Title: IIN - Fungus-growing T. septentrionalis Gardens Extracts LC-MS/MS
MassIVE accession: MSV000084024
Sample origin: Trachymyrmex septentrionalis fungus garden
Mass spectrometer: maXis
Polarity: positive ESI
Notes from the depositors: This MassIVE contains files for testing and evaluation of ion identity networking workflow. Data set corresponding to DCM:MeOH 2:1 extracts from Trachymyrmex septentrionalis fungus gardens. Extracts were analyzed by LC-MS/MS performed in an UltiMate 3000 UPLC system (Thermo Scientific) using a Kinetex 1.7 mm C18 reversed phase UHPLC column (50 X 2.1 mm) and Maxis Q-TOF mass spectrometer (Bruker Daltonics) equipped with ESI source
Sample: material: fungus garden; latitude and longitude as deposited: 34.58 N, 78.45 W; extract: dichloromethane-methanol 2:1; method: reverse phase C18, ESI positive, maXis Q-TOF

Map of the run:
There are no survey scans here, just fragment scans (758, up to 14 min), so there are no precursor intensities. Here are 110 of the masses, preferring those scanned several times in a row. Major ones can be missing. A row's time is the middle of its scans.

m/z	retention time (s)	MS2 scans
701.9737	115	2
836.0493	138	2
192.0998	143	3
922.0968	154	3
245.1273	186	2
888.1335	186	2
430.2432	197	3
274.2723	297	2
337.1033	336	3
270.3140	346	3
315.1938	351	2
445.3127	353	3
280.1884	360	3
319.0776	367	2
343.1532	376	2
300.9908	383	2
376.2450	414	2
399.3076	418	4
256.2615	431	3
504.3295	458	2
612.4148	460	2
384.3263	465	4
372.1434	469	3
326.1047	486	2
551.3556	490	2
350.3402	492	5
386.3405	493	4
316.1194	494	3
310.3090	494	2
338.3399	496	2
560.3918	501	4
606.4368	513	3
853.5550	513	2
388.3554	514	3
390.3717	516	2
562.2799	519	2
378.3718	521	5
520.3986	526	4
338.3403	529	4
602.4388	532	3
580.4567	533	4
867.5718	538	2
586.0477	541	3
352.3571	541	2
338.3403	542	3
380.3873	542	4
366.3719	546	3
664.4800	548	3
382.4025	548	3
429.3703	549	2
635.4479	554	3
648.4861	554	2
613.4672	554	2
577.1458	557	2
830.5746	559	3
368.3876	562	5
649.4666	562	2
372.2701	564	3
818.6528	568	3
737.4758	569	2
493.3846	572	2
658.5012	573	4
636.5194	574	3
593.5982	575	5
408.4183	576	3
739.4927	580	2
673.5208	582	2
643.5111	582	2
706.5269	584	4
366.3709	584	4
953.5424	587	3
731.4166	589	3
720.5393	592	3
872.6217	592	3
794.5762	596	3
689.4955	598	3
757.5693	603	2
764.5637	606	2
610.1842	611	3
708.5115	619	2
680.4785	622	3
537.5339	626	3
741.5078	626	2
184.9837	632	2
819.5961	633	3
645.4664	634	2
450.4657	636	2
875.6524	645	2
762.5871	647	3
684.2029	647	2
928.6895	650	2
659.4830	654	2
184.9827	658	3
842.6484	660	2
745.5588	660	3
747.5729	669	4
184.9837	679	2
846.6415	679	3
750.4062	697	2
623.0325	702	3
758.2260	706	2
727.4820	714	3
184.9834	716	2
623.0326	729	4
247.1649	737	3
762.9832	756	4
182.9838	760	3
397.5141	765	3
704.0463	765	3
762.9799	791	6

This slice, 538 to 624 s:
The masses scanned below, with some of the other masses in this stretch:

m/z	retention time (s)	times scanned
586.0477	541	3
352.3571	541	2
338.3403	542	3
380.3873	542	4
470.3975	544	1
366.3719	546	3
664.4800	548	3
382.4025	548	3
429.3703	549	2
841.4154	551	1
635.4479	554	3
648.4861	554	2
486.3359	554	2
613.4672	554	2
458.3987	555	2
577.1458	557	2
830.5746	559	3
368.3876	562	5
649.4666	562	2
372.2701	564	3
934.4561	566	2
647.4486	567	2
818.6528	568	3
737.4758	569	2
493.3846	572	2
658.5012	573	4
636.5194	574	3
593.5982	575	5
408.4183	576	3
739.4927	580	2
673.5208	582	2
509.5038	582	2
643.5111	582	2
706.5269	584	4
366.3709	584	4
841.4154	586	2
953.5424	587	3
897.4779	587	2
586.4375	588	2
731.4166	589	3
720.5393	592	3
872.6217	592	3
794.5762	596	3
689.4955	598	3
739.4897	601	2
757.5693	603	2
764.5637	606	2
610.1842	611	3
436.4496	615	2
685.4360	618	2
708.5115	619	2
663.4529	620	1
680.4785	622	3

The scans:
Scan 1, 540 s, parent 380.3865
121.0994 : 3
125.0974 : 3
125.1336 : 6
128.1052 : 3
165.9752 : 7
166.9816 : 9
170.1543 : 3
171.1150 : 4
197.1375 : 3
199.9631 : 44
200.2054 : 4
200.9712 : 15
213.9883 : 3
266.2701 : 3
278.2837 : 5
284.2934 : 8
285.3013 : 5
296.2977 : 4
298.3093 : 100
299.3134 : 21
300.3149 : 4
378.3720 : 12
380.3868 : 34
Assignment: Fragment formulas: 298.3093 C19H40NO+, 284.2934 C18H38NO+. Ion C25H50NO+, likely [M+H]+ of C25H49NO; structure open.
Possible structures for C25H49NO [M+H]+ (probability): CCCCCCCCCCCCCCCCCCC(=O)NC1CCCCC1 (in silico) (13%); CCCCCCCCCCCCCCCCCC(=O)N(C)C1CCCCC1 (in silico) (6%); something else (81%)

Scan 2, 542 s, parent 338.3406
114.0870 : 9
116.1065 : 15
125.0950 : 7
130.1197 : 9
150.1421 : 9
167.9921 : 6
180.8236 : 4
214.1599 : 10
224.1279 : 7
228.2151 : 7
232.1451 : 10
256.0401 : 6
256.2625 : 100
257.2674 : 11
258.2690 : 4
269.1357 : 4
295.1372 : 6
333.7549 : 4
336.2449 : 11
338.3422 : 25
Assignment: Fragments: 256.2625 C16H34NO+, 116.1065 C6H14NO+. The ion is C22H44NO+.

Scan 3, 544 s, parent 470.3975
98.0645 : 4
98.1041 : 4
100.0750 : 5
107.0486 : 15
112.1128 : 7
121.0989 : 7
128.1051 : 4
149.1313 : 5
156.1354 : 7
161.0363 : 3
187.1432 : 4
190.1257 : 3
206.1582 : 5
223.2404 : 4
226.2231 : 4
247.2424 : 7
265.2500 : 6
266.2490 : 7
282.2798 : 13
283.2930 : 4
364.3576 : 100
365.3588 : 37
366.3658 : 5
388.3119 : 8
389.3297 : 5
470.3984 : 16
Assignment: Tentative composition C31H52NO2+. This ion alone may not settle the call.

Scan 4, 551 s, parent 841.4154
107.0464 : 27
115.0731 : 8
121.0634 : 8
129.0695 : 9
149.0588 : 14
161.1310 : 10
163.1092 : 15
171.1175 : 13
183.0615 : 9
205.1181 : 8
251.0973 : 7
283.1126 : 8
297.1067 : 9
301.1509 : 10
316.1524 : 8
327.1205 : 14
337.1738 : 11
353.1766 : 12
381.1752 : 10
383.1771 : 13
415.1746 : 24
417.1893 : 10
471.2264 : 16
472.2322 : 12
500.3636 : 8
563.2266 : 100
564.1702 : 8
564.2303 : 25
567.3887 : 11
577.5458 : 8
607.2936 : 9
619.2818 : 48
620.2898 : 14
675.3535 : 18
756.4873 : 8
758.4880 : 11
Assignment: Small ions: 171.1175 C13H15+, 129.0695 C10H9+.

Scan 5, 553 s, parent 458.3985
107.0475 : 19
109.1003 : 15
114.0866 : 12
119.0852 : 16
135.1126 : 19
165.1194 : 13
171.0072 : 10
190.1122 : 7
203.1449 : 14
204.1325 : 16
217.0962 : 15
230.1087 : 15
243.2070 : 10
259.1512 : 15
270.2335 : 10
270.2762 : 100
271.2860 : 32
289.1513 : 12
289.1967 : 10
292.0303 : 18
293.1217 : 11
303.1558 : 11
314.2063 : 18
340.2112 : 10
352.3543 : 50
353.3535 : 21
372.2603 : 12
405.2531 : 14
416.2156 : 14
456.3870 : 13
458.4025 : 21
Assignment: Fragment formulas: 352.3543 C23H46NO+, 119.0852 C9H11+, 109.1003 C8H13+. Tentative composition C30H52NO2+. Much of the strong signal is not assigned to this ion.

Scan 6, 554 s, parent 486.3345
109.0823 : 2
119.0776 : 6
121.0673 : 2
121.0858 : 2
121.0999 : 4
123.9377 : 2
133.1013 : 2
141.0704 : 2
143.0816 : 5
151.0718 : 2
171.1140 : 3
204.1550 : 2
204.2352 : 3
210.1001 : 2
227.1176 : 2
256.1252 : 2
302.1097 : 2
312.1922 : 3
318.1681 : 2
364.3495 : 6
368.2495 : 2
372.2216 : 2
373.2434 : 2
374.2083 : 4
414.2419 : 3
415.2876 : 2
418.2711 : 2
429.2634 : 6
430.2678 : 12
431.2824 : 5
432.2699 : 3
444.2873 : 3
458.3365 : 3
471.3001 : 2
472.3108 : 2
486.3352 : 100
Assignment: Losses from the precursor: C3H6 to 444.2873, C5H8 to 418.2711. Small ions: 141.0704 C11H9+, 133.1013 C10H13+, 121.0858 C5H13O3+.

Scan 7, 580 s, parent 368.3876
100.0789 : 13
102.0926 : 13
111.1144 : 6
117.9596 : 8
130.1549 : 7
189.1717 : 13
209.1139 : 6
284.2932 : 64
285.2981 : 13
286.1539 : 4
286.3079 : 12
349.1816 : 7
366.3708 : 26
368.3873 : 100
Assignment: Fragment formulas: 286.3079 C18H40NO+, 284.2932 C18H38NO+, 102.0926 C5H12NO+. Tentatively N-hexyloctadecanamide, CCCCCCCCCCCCCCCCCC(=O)NCCCCCC or a related isomer (C24H49NO, [M+H]+).
Possible structures for C24H49NO [M+H]+ (probability): N-hexyloctadecanamide, CCCCCCCCCCCCCCCCCC(=O)NCCCCCC (35%); something else (65%)

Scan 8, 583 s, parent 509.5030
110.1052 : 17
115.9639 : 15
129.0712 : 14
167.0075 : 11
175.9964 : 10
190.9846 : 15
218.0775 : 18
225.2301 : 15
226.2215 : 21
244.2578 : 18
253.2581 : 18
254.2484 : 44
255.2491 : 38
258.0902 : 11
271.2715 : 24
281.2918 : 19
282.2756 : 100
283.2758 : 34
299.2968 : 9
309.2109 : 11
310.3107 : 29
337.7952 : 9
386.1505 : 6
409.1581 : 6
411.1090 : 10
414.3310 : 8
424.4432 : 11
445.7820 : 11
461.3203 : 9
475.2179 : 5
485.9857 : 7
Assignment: The ion is C32H65N2O2+. A better scan would help confirm this. Much of the strong signal is not assigned to this ion.

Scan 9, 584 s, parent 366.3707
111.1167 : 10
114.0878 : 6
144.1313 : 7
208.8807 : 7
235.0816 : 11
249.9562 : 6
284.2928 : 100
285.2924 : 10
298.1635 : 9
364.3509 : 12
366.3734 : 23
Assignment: Likely N-cyclohexyloctadecanamide, CCCCCCCCCCCCCCCCCC(=O)NC1CCCCC1 or a close isomer (C24H47NO, [M+H]+). A better scan would help confirm this.

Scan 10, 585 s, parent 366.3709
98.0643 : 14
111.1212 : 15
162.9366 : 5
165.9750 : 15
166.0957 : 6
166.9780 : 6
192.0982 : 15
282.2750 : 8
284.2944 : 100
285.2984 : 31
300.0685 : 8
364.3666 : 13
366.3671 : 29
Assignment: The ion is C24H48NO+. A better scan would help confirm this.

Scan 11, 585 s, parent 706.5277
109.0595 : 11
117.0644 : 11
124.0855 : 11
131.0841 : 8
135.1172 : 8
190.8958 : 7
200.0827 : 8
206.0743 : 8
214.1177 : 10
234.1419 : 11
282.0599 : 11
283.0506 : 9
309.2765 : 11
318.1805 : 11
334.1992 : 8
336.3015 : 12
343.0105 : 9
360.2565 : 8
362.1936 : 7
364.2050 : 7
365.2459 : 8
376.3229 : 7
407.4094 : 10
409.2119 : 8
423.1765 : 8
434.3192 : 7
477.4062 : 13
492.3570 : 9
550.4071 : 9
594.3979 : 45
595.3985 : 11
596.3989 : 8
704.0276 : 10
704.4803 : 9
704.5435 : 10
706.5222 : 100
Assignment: Small ions: 135.1172 C10H15+, 117.0644 C4H9N2O2+.

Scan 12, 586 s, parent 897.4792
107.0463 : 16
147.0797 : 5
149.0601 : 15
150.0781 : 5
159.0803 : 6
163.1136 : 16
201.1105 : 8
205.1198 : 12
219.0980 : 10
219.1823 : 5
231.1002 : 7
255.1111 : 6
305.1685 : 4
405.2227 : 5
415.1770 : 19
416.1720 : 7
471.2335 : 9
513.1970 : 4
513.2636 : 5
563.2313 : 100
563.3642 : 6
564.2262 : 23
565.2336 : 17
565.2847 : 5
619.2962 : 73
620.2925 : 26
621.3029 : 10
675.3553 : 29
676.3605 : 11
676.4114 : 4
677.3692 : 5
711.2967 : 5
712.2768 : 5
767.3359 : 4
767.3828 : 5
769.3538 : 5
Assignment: Fragments: 675.3553 C40H51O9+, 563.2313 C32H35O9+, 415.1770 C23H27O7+, 149.0601 C9H9O2+. Tentative composition C53H69O12+.
Possible structures for C53H68O12 [M+H]+ (probability): CC(C)(C)c1cc(CCC(=O)OCC(COC(=O)CCc2ccc(O)cc2)(COC(=O)CCc2ccc(O)cc2)COC(=O)CCc2cc(C(C)(C)C)c(O)c(C(C)(C)C)c2)ccc1O (in silico) (14%); something else (86%)

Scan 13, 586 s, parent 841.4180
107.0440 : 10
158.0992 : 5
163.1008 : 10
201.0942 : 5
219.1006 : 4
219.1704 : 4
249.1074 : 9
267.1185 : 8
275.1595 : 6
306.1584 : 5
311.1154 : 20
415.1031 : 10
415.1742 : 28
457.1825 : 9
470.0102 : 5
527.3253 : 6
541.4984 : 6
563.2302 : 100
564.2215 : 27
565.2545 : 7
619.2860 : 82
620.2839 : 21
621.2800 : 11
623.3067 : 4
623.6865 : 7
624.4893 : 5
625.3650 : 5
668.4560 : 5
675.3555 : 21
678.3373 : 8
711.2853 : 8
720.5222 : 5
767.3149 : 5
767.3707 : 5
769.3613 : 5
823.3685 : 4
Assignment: [M+H]+ of C49H60O12; best candidate, uncertain: CC(C)(C)c1cc(CCC(=O)OCC(COC(=O)CCc2ccc(O)cc2)(COC(=O)CCc2ccc(O)cc2)COC(=O)CCc2ccc(O)cc2)cc(C(C)(C)C)c1O. Class: Carboxylic acids and derivatives. A better scan would help confirm this.
Possible structures for C49H60O12 [M+H]+ (probability): CC(C)(C)c1cc(CCC(=O)OCC(COC(=O)CCc2ccc(O)cc2)(COC(=O)CCc2ccc(O)cc2)COC(=O)CCc2ccc(O)cc2)cc(C(C)(C)C)c1O (59%); something else (41%)

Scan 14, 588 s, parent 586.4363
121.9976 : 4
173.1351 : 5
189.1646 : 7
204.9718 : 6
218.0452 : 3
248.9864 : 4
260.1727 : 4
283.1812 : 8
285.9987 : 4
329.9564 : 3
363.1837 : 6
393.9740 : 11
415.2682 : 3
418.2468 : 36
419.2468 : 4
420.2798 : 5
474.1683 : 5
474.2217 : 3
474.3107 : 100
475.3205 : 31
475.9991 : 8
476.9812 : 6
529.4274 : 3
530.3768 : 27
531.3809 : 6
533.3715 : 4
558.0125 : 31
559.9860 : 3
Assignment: Losses from the precursor: C4H8 to 530.3768. Ion C36H61NO3P+, likely [M+H]+ of C36H60NO3P; structure open. Class: Benzene and substituted derivatives. A better scan would help confirm this.
Possible structures for C36H60NO3P [M+H]+ (probability): CCCCN(CCCC)P(=O)(Oc1ccc(C(C)(C)C)cc1C(C)(C)C)Oc1ccc(C(C)(C)C)cc1C(C)(C)C (in silico) (9%); CC(C)(C)c1cc(C(C)(C)C)c(OP(N)(=O)Oc2c(C(C)(C)C)cc(C(C)(C)C)cc2C(C)(C)C)c(C(C)(C)C)c1 (in silico) (3%); something else (88%)

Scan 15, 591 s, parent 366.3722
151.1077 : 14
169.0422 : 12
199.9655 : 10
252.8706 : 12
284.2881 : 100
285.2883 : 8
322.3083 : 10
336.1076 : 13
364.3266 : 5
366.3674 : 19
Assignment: The ion is C24H48NO+. A better scan would help confirm this. Much of the strong signal is not assigned to this ion.

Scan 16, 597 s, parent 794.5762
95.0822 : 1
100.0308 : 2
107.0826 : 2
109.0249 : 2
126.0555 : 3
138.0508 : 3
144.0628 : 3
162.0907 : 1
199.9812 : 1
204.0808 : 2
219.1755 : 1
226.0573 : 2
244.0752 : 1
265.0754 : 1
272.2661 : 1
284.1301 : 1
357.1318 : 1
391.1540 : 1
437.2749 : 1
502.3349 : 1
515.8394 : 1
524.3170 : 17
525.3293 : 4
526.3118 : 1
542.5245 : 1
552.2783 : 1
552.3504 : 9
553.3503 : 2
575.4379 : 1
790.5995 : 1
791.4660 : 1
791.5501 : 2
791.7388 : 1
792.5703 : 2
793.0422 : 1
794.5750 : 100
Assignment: Fragment formulas: 552.3504 C30H50NO8+, 524.3170 C28H46NO8+. Tentative composition C45H80NO10+.

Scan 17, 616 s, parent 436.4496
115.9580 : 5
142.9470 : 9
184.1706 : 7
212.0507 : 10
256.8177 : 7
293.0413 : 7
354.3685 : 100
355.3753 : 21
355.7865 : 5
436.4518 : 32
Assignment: Tentative composition C29H58NO+. A better scan would help confirm this. Much of the strong signal is not assigned to this ion.

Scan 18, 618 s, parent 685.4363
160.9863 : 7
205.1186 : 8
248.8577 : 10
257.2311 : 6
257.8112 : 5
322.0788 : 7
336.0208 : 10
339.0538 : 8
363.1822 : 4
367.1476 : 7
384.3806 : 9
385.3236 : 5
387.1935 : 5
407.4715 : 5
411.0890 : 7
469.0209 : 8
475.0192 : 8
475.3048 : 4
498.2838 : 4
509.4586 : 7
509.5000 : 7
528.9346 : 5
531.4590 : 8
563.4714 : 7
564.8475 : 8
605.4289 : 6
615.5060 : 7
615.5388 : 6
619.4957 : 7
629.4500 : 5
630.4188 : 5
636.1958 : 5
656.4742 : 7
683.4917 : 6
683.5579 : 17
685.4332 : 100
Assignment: The ion is C42H63NaO4P+. This ion alone may not settle the call.

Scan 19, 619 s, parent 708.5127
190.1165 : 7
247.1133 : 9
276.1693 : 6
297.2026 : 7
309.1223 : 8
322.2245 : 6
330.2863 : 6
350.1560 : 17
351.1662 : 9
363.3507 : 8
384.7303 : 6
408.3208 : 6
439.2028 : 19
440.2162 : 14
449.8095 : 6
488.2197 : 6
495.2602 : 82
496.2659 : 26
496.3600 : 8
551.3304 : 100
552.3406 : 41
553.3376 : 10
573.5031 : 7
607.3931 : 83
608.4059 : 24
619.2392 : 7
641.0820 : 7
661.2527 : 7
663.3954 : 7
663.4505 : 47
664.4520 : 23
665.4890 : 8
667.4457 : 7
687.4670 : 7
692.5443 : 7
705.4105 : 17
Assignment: Tentative formulas, best first: C37H75NO9P+ 0.11.

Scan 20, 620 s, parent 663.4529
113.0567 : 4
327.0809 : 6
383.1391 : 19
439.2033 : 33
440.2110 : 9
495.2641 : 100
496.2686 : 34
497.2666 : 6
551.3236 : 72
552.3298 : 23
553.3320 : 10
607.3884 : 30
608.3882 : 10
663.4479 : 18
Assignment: The precursor loses C4H8 (butene) to 607.3884. [M+H]+ of Tris(2,4-di-tert-butylphenyl)phosphate (C42H63O4P); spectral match. CC(C)(C)c1ccc(OP(=O)(Oc2ccc(C(C)(C)C)cc2C(C)(C)C)Oc2ccc(C(C)(C)C)cc2C(C)(C)C)c(C(C)(C)C)c1. (Organic acids and derivatives > Organic phosphoric acids and derivatives)

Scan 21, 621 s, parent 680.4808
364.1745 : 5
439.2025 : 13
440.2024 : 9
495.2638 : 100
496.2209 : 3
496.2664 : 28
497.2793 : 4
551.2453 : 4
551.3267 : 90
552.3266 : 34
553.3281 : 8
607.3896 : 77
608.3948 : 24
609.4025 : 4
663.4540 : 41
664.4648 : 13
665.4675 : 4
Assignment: Elutes with scan 20, and together they fit one molecule, C42H63O4P, as [M+H]+ there and [M+NH4]+ here. That would make the ion C42H67NO4P+.

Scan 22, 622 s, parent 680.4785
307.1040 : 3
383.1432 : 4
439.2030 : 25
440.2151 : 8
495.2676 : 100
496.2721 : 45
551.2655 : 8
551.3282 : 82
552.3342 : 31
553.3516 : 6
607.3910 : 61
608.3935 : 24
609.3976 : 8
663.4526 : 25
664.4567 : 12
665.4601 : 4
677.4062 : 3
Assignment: Comes out with scan 20, and together they fit one molecule, C42H63O4P, as [M+H]+ there and [M+NH4]+ here. Losses from the precursor: NH3 to 663.4526. Likely Tris(2,4-di-tert-butylphenyl)phosphate, CC(C)(C)c1ccc(OP(=O)(Oc2ccc(C(C)(C)C)cc2C(C)(C)C)Oc2ccc(C(C)(C)C)cc2C(C)(C)C)c(C(C)(C)C)c1 (C42H63O4P, [M+NH4]+). Class: Organic phosphoric acids and derivatives.
Possible structures for C42H63O4P [M+NH4]+ (probability): Tris(2,4-di-tert-butylphenyl)phosphate, CC(C)(C)c1ccc(OP(=O)(Oc2ccc(C(C)(C)C)cc2C(C)(C)C)Oc2ccc(C(C)(C)C)cc2C(C)(C)C)c(C(C)(C)C)c1 (79%); something else (21%)

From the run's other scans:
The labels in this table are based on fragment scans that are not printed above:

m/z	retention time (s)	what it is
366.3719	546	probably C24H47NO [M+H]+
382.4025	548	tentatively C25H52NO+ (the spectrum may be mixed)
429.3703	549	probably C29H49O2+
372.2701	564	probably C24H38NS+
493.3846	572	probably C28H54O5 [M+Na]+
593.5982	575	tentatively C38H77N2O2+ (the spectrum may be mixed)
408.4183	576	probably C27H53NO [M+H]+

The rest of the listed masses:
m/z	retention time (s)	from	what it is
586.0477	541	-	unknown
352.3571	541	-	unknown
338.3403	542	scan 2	C22H44NO+
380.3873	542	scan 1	probably C25H49NO [M+H]+
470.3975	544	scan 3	tentatively C31H52NO2+
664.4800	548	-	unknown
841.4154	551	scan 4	unknown
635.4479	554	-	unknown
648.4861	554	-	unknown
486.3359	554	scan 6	unknown
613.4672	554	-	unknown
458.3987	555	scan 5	tentatively C30H52NO2+ (the spectrum may be mixed)
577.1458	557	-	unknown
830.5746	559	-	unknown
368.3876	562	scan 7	tentatively N-hexyloctadecanamide or an isomer, C24H49NO [M+H]+
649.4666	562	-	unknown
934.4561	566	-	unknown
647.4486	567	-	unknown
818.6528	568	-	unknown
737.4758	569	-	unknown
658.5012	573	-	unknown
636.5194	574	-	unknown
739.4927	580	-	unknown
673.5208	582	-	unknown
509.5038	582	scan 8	probably C32H65N2O2+ (the spectrum may be mixed)
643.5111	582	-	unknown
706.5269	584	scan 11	unknown
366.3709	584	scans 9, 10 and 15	likely N-cyclohexyloctadecanamide or an isomer, C24H47NO [M+H]+, usually a lab contaminant
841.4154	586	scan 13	tentatively CC(C)(C)c1cc(CCC(=O)OCC(COC(=O)CCc2ccc(O)cc2)(COC(=O)CCc2ccc(O)cc2)COC(=O)CCc2ccc(O)cc2)cc(C(C)(C)C)c1O, C49H60O12 [M+H]+, usually a lab contaminant
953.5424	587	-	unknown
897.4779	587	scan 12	tentatively C53H69O12+
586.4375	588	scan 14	probably C36H60NO3P [M+H]+
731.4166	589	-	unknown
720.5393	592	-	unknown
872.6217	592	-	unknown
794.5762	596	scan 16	tentatively C45H80NO10+
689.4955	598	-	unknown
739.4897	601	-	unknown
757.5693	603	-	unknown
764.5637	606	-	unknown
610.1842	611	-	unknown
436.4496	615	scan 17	tentatively C29H58NO+ (the spectrum may be mixed)
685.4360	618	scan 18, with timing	probably [M+Na]+ of the molecule that gives 663.4529 (putatively Tris(2,4-di-tert-butylphenyl)phosphate), usually a lab contaminant
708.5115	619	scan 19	unknown
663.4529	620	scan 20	putatively Tris(2,4-di-tert-butylphenyl)phosphate, C42H63O4P [M+H]+, usually a lab contaminant
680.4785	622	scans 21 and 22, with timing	probably [M+NH4]+ of the molecule that gives 663.4529 (putatively Tris(2,4-di-tert-butylphenyl)phosphate), usually a lab contaminant

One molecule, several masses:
- At 620 s, 3 masses probably come from one molecule, putatively Tris(2,4-di-tert-butylphenyl)phosphate (C42H63O4P), usually a lab contaminant: 663.4529 [M+H]+, 685.4360 [M+Na]+ and 680.4785 [M+NH4]+.